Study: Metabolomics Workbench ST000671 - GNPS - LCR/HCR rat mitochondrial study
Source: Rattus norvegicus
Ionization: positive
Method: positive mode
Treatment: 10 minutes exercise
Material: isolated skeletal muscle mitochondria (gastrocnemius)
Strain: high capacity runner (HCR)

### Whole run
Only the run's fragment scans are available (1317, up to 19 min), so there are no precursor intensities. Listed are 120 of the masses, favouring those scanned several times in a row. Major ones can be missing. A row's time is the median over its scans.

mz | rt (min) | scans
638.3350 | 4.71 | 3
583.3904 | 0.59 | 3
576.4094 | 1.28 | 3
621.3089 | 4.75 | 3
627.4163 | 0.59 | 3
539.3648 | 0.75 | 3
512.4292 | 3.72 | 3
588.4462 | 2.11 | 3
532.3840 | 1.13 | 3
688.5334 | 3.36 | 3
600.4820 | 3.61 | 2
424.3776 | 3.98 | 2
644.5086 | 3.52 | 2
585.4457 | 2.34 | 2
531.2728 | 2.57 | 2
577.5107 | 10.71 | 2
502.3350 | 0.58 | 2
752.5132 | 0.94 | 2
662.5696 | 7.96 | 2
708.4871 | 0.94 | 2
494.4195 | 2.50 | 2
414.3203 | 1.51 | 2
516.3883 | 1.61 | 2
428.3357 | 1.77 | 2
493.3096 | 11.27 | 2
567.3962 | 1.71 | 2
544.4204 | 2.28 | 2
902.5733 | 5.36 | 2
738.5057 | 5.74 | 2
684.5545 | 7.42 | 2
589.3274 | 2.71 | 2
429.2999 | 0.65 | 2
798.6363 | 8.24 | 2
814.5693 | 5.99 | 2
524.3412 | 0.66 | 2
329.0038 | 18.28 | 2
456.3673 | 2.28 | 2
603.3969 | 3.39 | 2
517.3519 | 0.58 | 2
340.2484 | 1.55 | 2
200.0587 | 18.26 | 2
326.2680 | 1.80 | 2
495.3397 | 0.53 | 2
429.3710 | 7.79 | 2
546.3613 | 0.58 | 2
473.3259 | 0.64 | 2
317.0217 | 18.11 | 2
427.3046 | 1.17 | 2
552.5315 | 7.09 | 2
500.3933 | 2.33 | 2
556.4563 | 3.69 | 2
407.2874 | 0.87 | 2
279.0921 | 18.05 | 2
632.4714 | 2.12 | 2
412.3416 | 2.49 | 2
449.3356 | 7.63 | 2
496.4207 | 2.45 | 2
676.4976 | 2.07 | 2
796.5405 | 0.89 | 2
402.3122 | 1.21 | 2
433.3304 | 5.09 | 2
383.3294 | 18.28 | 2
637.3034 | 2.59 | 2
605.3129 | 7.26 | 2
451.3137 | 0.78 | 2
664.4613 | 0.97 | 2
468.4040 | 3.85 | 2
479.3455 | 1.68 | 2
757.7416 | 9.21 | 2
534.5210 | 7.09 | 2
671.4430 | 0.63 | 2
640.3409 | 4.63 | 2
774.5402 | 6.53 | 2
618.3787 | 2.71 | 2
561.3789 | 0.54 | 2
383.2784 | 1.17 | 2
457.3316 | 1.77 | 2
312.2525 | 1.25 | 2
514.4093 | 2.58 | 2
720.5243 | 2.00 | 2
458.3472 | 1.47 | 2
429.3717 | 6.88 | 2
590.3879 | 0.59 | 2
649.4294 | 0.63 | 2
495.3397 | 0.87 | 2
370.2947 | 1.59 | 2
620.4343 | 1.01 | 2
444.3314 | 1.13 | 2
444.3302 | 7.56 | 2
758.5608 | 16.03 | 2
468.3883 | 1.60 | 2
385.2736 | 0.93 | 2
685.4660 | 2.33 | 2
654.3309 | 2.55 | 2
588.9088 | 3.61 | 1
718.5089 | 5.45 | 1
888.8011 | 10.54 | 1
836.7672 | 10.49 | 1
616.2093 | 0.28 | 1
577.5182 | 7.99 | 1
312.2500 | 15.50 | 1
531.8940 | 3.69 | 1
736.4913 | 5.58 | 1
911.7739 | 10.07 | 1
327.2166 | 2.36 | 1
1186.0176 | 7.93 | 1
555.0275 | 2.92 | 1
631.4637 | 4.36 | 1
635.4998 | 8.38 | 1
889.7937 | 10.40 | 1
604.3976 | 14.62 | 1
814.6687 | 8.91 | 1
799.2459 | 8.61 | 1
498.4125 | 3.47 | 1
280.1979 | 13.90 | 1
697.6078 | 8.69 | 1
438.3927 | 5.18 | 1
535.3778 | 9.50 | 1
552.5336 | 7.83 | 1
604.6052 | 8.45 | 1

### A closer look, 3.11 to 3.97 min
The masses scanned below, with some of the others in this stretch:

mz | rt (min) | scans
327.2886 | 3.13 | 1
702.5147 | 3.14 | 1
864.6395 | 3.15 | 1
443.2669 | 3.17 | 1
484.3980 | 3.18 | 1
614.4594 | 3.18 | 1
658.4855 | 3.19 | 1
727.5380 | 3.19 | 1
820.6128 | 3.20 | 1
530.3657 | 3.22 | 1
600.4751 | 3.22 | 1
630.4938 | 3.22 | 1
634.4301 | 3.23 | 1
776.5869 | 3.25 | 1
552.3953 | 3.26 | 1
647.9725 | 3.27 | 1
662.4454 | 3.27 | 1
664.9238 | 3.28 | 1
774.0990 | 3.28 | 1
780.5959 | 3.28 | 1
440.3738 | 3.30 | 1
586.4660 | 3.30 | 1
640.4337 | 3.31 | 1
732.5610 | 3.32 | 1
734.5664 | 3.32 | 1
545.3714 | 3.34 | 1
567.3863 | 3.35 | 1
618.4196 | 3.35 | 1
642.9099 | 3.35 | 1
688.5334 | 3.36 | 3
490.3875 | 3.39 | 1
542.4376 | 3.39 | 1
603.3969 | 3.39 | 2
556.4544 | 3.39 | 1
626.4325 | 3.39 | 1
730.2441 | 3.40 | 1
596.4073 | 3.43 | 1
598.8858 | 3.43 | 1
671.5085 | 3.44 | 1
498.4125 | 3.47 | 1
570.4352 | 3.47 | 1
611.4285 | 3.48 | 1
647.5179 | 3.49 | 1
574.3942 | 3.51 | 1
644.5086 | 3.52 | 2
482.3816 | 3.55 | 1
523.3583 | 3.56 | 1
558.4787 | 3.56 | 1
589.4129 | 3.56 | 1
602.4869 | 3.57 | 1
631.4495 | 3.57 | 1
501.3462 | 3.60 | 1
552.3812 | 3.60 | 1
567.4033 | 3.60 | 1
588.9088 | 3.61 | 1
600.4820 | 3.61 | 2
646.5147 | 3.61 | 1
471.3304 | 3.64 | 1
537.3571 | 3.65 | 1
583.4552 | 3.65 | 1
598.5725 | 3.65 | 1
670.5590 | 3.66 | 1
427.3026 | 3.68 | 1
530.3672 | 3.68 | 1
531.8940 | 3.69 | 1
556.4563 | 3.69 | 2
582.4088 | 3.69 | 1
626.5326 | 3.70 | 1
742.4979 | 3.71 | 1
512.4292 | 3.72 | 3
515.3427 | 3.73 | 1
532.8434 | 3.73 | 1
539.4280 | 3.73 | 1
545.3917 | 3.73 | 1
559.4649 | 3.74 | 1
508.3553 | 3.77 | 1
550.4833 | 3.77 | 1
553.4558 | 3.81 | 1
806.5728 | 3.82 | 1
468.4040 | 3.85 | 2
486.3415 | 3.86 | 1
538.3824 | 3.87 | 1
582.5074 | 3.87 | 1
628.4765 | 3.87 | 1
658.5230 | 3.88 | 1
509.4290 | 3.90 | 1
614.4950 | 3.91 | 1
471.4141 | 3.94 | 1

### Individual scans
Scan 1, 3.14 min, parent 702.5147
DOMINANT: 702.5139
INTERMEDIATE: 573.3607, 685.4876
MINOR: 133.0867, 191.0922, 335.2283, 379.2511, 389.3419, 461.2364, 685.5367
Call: Losses from the precursor: NH3 to 685.4876. Tentative formulas, best first: C38H72NO10+ 0.60. If right, neutral C38H68O10, [M+NH4]+. Under C38H72NO10+: assigned ions: 685.4876 C38H69O10+, 573.3607 C30H53O10+, 461.2364 C22H37O10+, 389.3419 C26H45O2+, 191.0922 C8H15O5+. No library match.

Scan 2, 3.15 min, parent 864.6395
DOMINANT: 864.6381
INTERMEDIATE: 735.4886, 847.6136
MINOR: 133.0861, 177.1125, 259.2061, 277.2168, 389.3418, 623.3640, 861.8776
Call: C46H90NO13+; most likely C46H86O13 as [M+NH4]+. No structure assigned.
Assigned peaks: m/z 864.6381 C46H90NO13+ precursor; m/z 847.6136 C46H87O13+ loss of NH3; m/z 735.4886 C38H71O13+ loss of C8H19N; m/z 623.3640 C30H55O13+; m/z 389.3418 C26H45O2+; m/z 277.2168 C18H29O2+; m/z 259.2061 C18H27O+
Ranked candidates for C46H86O13 [M+NH4]+: CC(C)(C)CC(C)(C)c1ccc(OCCOCCOCCOCCOCCOCCOCCOCCOCCOCCOCCOCCO)c(C(C)(C)CC(C)(C)C)c1 (in silico): 0.19; something else: 0.81

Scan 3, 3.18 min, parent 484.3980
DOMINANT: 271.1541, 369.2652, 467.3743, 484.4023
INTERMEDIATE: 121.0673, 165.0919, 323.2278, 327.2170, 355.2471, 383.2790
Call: C28H54NO5+; most likely C28H50O5 as [M+NH4]+. No structure assigned. Likely class: Benzene and substituted derivatives.
Assigned peaks: m/z 484.4023 C28H54NO5+ precursor; m/z 467.3743 C28H51O5+ loss of NH3; m/z 383.2790 C22H39O5+ loss of C6H15N; m/z 369.2652 C21H37O5+ loss of C7H17N; m/z 355.2471 C20H35O5+ loss of C8H19N; m/z 327.2170 C18H31O5+ loss of C10H23N; m/z 271.1541 C14H23O5+; m/z 165.0919 C10H13O2+

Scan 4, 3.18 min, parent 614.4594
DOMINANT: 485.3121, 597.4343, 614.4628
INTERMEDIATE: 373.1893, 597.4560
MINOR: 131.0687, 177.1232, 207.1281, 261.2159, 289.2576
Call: Losses from the precursor: NH3 to 597.4343. Formula: undetermined. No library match.

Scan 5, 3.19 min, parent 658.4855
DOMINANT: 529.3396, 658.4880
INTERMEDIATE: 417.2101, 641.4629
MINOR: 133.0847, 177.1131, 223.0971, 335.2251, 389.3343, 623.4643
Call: C36H68NO9+; most likely C36H64O9 as [M+NH4]+. No structure assigned.
Assigned peaks: m/z 658.4880 C36H68NO9+ precursor; m/z 641.4629 C36H65O9+ loss of NH3; m/z 529.3396 C28H49O9+ loss of C8H19N; m/z 417.2101 C20H33O9+; m/z 335.2251 C23H29NO+•; m/z 223.0971 C12H15O4+

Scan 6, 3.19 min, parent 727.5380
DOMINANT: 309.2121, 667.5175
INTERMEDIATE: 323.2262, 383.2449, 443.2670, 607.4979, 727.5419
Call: Losses from the precursor: C2H4O2 to 667.5175. Tentative formulas, best first: C40H76N2O7P+ 0.09. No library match.

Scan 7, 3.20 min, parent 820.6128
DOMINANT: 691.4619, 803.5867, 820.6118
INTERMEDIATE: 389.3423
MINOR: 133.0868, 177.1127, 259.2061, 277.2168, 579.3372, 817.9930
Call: C44H86NO12+; most likely C44H82O12 as [M+NH4]+. No structure assigned.
Assigned peaks: m/z 820.6118 C44H86NO12+ precursor; m/z 803.5867 C44H83O12+ loss of NH3; m/z 691.4619 C36H67O12+ loss of C8H19N; m/z 579.3372 C28H51O12+; m/z 389.3423 C26H45O2+; m/z 277.2168 C18H29O2+; m/z 259.2061 C18H27O+
Ranked candidates for C44H82O12 [M+NH4]+: CC(C)(C)CC(C)(C)c1ccc(OCCOCCOCCOCCOCCOCCOCCOCCOCCOCCOCCO)c(C(C)(C)CC(C)(C)C)c1 (in silico): 0.15; something else: 0.85

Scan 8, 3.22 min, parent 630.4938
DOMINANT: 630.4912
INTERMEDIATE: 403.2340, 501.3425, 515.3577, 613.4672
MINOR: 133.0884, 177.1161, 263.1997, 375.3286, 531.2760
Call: C35H68NO8+; most likely C35H64O8 as [M+NH4]+. No structure assigned.
Assigned peaks: m/z 630.4912 C35H68NO8+ precursor; m/z 613.4672 C35H65O8+ loss of NH3; m/z 515.3577 C28H51O8+ loss of C7H17N; m/z 501.3425 C27H49O8+ loss of C8H19N; m/z 403.2340 C20H35O8+; m/z 263.1997 C17H27O2+

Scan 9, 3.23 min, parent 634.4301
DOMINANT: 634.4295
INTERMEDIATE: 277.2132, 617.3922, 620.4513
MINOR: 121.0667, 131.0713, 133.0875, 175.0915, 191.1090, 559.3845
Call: Formula: undetermined. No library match.

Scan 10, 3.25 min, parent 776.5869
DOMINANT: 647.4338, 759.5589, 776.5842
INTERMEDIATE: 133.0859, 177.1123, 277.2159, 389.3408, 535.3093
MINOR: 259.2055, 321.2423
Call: Ion formula probably C42H82NO11+.
Assigned peaks: m/z 776.5842 C42H82NO11+ precursor; m/z 759.5589 C42H79O11+ loss of NH3; m/z 647.4338 C34H63O11+ loss of C8H19N; m/z 535.3093 C26H47O11+; m/z 389.3408 C26H45O2+; m/z 321.2423 C20H33O3+; m/z 277.2159 C18H29O2+; m/z 259.2055 C18H27O+
Ranked candidates for C42H78O11 [M+NH4]+: CC(C)(C)CC(C)(C)c1ccc(OCCOCCOCCOCCOCCOCCOCCOCCOCCOCCO)c(C(C)(C)CC(C)(C)C)c1 (in silico): 0.17; something else: 0.83

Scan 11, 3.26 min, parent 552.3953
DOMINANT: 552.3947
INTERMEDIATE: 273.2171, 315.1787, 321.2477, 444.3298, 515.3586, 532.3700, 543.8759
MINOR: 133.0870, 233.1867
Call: Formula: undetermined. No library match.

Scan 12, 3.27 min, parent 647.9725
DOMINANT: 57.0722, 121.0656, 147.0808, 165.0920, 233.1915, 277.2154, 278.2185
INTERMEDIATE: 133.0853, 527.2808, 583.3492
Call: By mass alone: 165.0920 C10H13O2+, 121.0656 C8H9O+. Formula: undetermined. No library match.

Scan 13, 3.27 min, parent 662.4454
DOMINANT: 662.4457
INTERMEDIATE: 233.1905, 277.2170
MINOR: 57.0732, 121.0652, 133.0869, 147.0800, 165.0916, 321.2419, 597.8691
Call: C34H64NO11+; most likely C34H60O11 as [M+NH4]+. No structure assigned.
Assigned peaks: m/z 662.4457 C34H64NO11+ precursor; m/z 321.2419 C20H33O3+; m/z 277.2170 C18H29O2+; m/z 233.1905 C16H25O+; m/z 165.0916 C10H13O2+; m/z 147.0800 C10H11O+; m/z 133.0869 C6H13O3+; m/z 121.0652 C8H9O+
Ranked candidates for C34H60O11 [M+NH4]+: CCCCCCCCc1ccc(OCCOCCOCCOCCOCCOCCOCCOCCOCCC(=O)OC)cc1: 0.41; CCCCCCCCc1ccc(OCCOCCOCCOCCOCCOCCOCCOCCOCCOC(C)=O)cc1: 0.08; CCCCCCCCc1ccc(OCCOCCOCCOCCOCCOCCOCCOCCOCCOCC=O)cc1: 0.04; COC(=O)CCOCCOCCOCCOCCOCCOCCOCCOCCOc1ccc(C(C)(C)CC(C)(C)C)cc1 (in silico): 0.03; something else: 0.44

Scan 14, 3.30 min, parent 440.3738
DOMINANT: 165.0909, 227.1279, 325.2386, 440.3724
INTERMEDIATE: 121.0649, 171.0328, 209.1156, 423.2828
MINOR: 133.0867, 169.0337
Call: Tentative formulas, best first: C26H50NO4+ 0.64. If right, neutral C26H49NO4, [M+H]+. Under C26H50NO4+: assigned product ions: 325.2386 C19H33O4+, 227.1279 C12H19O4+, 209.1156 C12H17O3+, 165.0909 C10H13O2+, 121.0649 C8H9O+. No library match.

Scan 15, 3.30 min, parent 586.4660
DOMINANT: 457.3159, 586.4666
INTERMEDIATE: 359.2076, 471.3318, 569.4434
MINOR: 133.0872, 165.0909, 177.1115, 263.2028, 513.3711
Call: C33H64NO7+; most likely C33H60O7 as [M+NH4]+. No structure assigned. Likely class: Benzene and substituted derivatives.
Assigned peaks: m/z 586.4666 C33H64NO7+ precursor; m/z 569.4434 C33H61O7+ loss of NH3; m/z 471.3318 C26H47O7+ loss of C7H17N; m/z 457.3159 C25H45O7+ loss of C8H19N; m/z 359.2076 C18H31O7+; m/z 165.0909 C10H13O2+

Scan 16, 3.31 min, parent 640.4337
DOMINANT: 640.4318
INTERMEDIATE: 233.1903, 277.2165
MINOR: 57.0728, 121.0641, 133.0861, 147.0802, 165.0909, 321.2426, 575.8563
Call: Tentative formulas, best first: C42H58NO4+ 0.09. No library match.

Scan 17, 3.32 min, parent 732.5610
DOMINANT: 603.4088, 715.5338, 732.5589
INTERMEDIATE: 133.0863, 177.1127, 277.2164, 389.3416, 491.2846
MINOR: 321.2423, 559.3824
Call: [M+NH4]+ of C40H74O10; best candidate, uncertain: CC(C)(C)CC(C)(C)c1ccc(OCCOCCOCCOCCOCCOCCOCCOCCOCCO)c(C(C)(C)CC(C)(C)C)c1. Likely class: Benzene and substituted derivatives.
Assigned peaks: m/z 732.5589 C40H78NO10+ precursor; m/z 715.5338 C40H75O10+ loss of NH3; m/z 603.4088 C32H59O10+ loss of C8H19N; m/z 559.3824 C30H55O9+ loss of C10H23NO; m/z 491.2846 C24H43O10+; m/z 389.3416 C26H45O2+; m/z 321.2423 C20H33O3+; m/z 277.2164 C18H29O2+
Ranked candidates for C40H74O10 [M+NH4]+: CC(C)(C)CC(C)(C)c1ccc(OCCOCCOCCOCCOCCOCCOCCOCCOCCO)c(C(C)(C)CC(C)(C)C)c1: 0.68; something else: 0.32

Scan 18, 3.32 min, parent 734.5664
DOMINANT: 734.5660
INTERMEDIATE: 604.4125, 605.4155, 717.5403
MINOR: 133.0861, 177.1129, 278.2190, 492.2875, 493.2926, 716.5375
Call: Ion formula C40H81NO8P+; adduct and structure open.
Assigned peaks: m/z 734.5660 C40H81NO8P+ precursor; m/z 717.5403 C40H78O8P+ loss of NH3; m/z 605.4155 C32H62O8P+ loss of C8H19N; m/z 493.2926 C24H46O8P+

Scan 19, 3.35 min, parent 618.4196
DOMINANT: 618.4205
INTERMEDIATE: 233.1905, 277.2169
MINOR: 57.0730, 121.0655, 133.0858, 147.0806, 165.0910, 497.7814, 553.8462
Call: C32H60NO10+; most likely C32H56O10 as [M+NH4]+. No structure assigned.
Assigned peaks: m/z 618.4205 C32H60NO10+ precursor; m/z 277.2169 C18H29O2+; m/z 233.1905 C16H25O+; m/z 165.0910 C10H13O2+; m/z 147.0806 C10H11O+; m/z 133.0858 C6H13O3+; m/z 121.0655 C8H9O+
Ranked candidates for C32H56O10 [M+NH4]+: CCCCCCCCc1ccc(OCCOCCOCCOCCOCCOCCOCCOCCC(=O)OC)cc1: 0.30; COC(=O)CCOCCOCCOCCOCCOCCOCCOCCOc1ccc(C(C)(C)CC(C)(C)C)cc1 (in silico): 0.06; CCCCCCCCc1ccc(OCCOCCOCCOCCOCCOCCOCCOCCOC(C)=O)cc1: 0.06; something else: 0.58

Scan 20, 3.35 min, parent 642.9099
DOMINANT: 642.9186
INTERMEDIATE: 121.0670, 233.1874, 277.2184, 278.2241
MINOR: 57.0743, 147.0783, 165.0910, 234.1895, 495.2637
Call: Formula: undetermined. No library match.

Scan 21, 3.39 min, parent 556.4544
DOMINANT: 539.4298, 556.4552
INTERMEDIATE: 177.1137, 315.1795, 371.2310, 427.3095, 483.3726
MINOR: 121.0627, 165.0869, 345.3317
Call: C32H62NO6+; most likely C32H58O6 as [M+NH4]+. No structure assigned. This scan alone may not settle the call.
Assigned peaks: m/z 556.4552 C32H62NO6+ precursor; m/z 539.4298 C32H59O6+ loss of NH3; m/z 315.1795 C16H27O6+
Ranked candidates for C32H58O6 [M+NH4]+: CCCCCCCCOCCOCCOCCOCCOCCOc1ccc(C(C)(C)CC(C)(C)C)cc1 (in silico): 0.09; CCCCC(CC)COCCOCCOCCOCCOCCOc1ccc(C(C)(C)CC(C)(C)C)cc1 (in silico): 0.04; something else: 0.87

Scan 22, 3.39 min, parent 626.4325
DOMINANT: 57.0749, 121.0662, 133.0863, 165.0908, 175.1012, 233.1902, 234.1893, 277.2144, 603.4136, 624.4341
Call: By mass alone: 133.0863 C6H13O3+. Formula: undetermined. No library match.

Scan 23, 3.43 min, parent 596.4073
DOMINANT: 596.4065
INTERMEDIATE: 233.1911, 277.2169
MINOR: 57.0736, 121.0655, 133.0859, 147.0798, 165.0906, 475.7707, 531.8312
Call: By mass alone: 121.0655 C8H9O+. Formula: undetermined. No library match.

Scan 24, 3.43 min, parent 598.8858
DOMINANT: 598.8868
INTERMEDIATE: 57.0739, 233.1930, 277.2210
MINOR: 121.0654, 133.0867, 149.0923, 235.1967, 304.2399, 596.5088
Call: By mass alone: 121.0654 C8H9O+. Formula: undetermined. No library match.

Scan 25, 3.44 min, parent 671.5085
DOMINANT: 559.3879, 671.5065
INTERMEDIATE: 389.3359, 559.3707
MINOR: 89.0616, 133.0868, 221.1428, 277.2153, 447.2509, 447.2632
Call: Ion formula C38H71O9+; adduct and structure open. This ion alone may not settle the call.

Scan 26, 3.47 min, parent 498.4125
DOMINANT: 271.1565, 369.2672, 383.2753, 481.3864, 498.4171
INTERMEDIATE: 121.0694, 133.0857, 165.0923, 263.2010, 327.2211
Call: Losses from the precursor: NH3 to 481.3864. Formula: undetermined. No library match.

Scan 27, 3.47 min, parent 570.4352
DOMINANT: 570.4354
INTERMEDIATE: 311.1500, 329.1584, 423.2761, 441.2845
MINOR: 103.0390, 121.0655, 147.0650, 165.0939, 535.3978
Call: Losses from the precursor: H2O + NH3 to 535.3978. By mass alone: 121.0655 C8H9O+, 103.0390 C4H7O3+. Formula: undetermined. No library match.

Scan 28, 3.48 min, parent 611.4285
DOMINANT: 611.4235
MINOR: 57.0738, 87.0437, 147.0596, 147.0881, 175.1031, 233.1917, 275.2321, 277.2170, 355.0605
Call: By mass alone: 87.0437 C4H7O2+. Formula: undetermined. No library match.

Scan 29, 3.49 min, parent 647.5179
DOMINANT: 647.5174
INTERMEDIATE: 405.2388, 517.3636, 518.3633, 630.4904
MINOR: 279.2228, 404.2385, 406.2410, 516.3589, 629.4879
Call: Losses from the precursor: NH3 to 630.4904. Formula: undetermined. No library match.

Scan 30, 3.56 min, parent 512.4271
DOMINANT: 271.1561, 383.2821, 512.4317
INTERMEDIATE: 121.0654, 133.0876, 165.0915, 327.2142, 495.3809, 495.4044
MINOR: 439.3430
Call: C30H58NO5+; most likely C30H54O5 as [M+NH4]+. No structure assigned.

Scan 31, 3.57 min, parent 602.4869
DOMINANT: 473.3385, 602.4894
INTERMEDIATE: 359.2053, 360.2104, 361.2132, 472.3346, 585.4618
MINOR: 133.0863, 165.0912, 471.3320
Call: Ion formula probably C34H66NO7+. What was isolated is the M+2 isotope of that ion.

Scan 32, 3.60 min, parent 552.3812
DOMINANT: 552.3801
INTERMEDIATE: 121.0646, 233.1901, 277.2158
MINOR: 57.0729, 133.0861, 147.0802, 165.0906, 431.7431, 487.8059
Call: Formula: undetermined. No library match.

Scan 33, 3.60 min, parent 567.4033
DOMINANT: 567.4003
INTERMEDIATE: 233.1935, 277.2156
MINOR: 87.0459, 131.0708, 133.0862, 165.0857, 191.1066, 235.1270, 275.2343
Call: By mass alone: 133.0862 C6H13O3+, 131.0708 C6H11O3+. Formula: undetermined. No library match.

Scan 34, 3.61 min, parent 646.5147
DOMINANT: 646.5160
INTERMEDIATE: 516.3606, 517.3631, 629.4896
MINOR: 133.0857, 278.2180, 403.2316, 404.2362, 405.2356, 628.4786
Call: Ion formula probably C36H70NO8+. Likely class: Benzene and substituted derivatives. What was isolated is the M+2 isotope of that ion.

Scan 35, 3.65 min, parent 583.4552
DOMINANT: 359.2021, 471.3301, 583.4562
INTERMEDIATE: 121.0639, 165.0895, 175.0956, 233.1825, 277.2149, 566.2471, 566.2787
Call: Ion formula C34H63O7+; adduct and structure open. This ion alone may not settle the call.
Assigned peaks: m/z 583.4562 C34H63O7+ precursor; m/z 471.3301 C26H47O7+ loss of C8H16; m/z 277.2149 C18H29O2+; m/z 175.0956 C8H15O4+; m/z 121.0639 C8H9O+

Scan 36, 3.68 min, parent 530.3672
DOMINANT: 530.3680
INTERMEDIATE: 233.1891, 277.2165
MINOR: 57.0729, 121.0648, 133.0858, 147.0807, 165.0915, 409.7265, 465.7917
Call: C28H52NO8+; most likely C28H48O8 as [M+NH4]+. No structure assigned.
Assigned peaks: m/z 530.3680 C28H52NO8+ precursor; m/z 277.2165 C18H29O2+; m/z 233.1891 C16H25O+; m/z 165.0915 C10H13O2+; m/z 147.0807 C10H11O+; m/z 121.0648 C8H9O+

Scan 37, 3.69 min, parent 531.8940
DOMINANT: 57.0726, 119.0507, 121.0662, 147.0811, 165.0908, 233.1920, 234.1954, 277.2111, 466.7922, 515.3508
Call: Formula: undetermined. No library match.

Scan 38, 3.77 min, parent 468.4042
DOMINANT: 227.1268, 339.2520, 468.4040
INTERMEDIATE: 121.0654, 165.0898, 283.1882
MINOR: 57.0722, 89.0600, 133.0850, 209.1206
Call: Ion formula probably C28H54NO4+. Likely class: Benzene and substituted derivatives.
Assigned peaks: m/z 468.4040 C28H54NO4+ precursor; m/z 339.2520 C20H35O4+ loss of C8H19N; m/z 283.1882 C16H27O4+ loss of C12H27N; m/z 227.1268 C12H19O4+; m/z 165.0898 C10H13O2+; m/z 121.0654 C8H9O+

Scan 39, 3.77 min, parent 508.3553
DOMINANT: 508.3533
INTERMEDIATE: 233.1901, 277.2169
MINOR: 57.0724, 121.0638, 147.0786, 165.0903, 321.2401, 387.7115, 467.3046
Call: Formula: undetermined. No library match.

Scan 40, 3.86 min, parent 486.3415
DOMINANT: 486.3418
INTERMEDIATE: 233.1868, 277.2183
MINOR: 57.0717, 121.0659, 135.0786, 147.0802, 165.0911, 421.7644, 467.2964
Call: Ion formula probably C26H48NO7+. This scan alone may not settle the call.

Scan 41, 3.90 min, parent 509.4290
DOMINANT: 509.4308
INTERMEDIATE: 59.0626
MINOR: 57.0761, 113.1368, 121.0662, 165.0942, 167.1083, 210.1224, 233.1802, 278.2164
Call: Ion formula probably C30H57N2O4+. This ion alone may not settle the call.

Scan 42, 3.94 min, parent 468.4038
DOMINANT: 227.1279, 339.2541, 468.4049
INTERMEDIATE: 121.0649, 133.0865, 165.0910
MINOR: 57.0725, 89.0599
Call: Ion formula probably C28H54NO4+. Likely class: Benzene and substituted derivatives.
Assigned peaks: m/z 468.4049 C28H54NO4+ precursor; m/z 339.2541 C20H35O4+ loss of C8H19N; m/z 227.1279 C12H19O4+; m/z 165.0910 C10H13O2+; m/z 121.0649 C8H9O+

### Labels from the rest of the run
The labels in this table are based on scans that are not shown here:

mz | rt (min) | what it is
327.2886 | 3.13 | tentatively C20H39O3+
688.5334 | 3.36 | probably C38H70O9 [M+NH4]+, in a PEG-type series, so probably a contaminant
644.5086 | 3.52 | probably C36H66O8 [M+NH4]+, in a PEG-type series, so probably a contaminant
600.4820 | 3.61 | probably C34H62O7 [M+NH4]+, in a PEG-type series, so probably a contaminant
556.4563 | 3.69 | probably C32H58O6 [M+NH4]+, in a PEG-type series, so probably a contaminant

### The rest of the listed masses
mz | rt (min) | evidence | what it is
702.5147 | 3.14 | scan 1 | unlabelled
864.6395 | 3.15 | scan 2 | probably C46H86O13 [M+NH4]+, in a PEG-type series, so probably a contaminant
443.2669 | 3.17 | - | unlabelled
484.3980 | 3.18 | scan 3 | probably C28H50O5 [M+NH4]+
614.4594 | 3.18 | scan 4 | unlabelled
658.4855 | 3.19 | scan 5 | probably C36H64O9 [M+NH4]+
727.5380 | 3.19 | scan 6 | unlabelled
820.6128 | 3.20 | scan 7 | probably C44H82O12 [M+NH4]+, in a PEG-type series, so probably a contaminant
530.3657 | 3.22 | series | probably a PEG-type polymer or detergent, in a series with steps of C2H4O
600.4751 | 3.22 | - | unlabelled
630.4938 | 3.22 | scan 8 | probably C35H64O8 [M+NH4]+
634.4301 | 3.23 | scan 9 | unlabelled
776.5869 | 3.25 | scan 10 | tentatively C42H82NO11+, in a PEG-type series, so probably a contaminant
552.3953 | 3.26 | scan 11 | unlabelled
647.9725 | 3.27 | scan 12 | unlabelled
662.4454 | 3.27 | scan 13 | probably C34H60O11 [M+NH4]+, in a PEG-type series, so probably a contaminant
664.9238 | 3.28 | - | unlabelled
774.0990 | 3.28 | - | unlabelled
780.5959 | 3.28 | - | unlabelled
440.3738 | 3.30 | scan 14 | unlabelled
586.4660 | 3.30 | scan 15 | probably C33H60O7 [M+NH4]+
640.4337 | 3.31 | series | probably a PEG-type polymer or detergent, in a series with steps of C2H4O
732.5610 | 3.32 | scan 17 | tentatively CC(C)(C)CC(C)(C)c1ccc(OCCOCCOCCOCCOCCOCCOCCOCCOCCO)c(C(C)(C)CC(C)(C)C)c1, C40H74O10 [M+NH4]+, usually a lab contaminant
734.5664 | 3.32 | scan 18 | C40H81NO8P+
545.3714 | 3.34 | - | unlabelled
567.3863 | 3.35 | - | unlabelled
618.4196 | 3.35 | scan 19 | probably C32H56O10 [M+NH4]+, in a PEG-type series, so probably a contaminant
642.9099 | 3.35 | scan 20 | unlabelled
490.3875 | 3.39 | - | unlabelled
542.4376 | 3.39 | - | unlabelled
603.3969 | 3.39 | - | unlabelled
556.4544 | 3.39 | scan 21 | probably C32H58O6 [M+NH4]+, in a PEG-type series, so probably a contaminant
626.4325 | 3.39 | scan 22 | unlabelled
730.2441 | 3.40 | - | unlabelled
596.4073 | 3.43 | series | probably a PEG-type polymer or detergent, in a series with steps of C2H4O
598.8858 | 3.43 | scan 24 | unlabelled
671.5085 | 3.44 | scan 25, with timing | probably [M+H]+ of the molecule that gives 688.5334 (C38H70O9), in a PEG-type series, so probably a contaminant
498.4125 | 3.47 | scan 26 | unlabelled
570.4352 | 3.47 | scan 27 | unlabelled
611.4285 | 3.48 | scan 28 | unlabelled
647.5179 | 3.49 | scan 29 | unlabelled
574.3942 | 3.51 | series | probably a PEG-type polymer or detergent, in a series with steps of C2H4O
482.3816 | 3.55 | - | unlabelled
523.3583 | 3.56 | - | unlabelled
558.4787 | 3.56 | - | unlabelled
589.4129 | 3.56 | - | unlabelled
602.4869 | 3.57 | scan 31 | perhaps an isotope peak of C34H66NO7+
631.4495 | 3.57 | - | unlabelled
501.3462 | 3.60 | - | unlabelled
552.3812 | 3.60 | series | probably a PEG-type polymer or detergent, in a series with steps of C2H4O
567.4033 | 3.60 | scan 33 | unlabelled
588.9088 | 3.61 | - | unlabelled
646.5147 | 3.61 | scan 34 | perhaps an isotope peak of C36H70NO8+
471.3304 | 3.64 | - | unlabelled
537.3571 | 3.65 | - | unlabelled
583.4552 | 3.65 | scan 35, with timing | probably [M+H]+ of the molecule that gives 600.4820 (C34H62O7), in a PEG-type series, so probably a contaminant
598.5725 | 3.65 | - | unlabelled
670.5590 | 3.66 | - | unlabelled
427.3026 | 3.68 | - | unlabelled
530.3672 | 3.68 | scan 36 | probably C28H48O8 [M+NH4]+, in a PEG-type series, so probably a contaminant
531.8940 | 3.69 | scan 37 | unlabelled
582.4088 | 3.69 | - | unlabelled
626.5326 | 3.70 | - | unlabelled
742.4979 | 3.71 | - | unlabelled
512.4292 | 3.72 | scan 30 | probably C30H54O5 [M+NH4]+, in a PEG-type series, so probably a contaminant
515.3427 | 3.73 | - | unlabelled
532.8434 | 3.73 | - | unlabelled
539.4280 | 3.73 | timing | probably [M+H]+ of the molecule that gives 556.4563 (C32H58O6), in a PEG-type series, so probably a contaminant
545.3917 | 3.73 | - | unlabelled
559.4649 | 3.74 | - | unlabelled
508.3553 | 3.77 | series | probably a PEG-type polymer or detergent, in a series with steps of C2H4O
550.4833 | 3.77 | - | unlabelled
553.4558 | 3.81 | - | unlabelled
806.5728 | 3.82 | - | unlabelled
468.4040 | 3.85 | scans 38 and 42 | tentatively C28H54NO4+, in a PEG-type series, so probably a contaminant
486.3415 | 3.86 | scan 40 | tentatively C26H48NO7+, in a PEG-type series, so probably a contaminant
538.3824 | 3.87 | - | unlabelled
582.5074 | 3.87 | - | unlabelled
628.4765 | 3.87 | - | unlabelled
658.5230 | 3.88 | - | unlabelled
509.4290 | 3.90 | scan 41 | tentatively C30H57N2O4+
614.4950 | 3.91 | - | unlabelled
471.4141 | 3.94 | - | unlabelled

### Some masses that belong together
- At 3.36 min, 2 masses probably come from one molecule, C38H70O9, in a PEG-type series, so probably a contaminant: 688.5334 [M+NH4]+ and 671.5085 [M+H]+.
- At 3.61 min, 2 masses probably come from one molecule, C34H62O7, in a PEG-type series, so probably a contaminant: 600.4820 [M+NH4]+ and 583.4552 [M+H]+.
- At 3.69 min, 2 masses probably come from one molecule, C32H58O6, in a PEG-type series, so probably a contaminant: 556.4563 [M+NH4]+ and 539.4280 [M+H]+.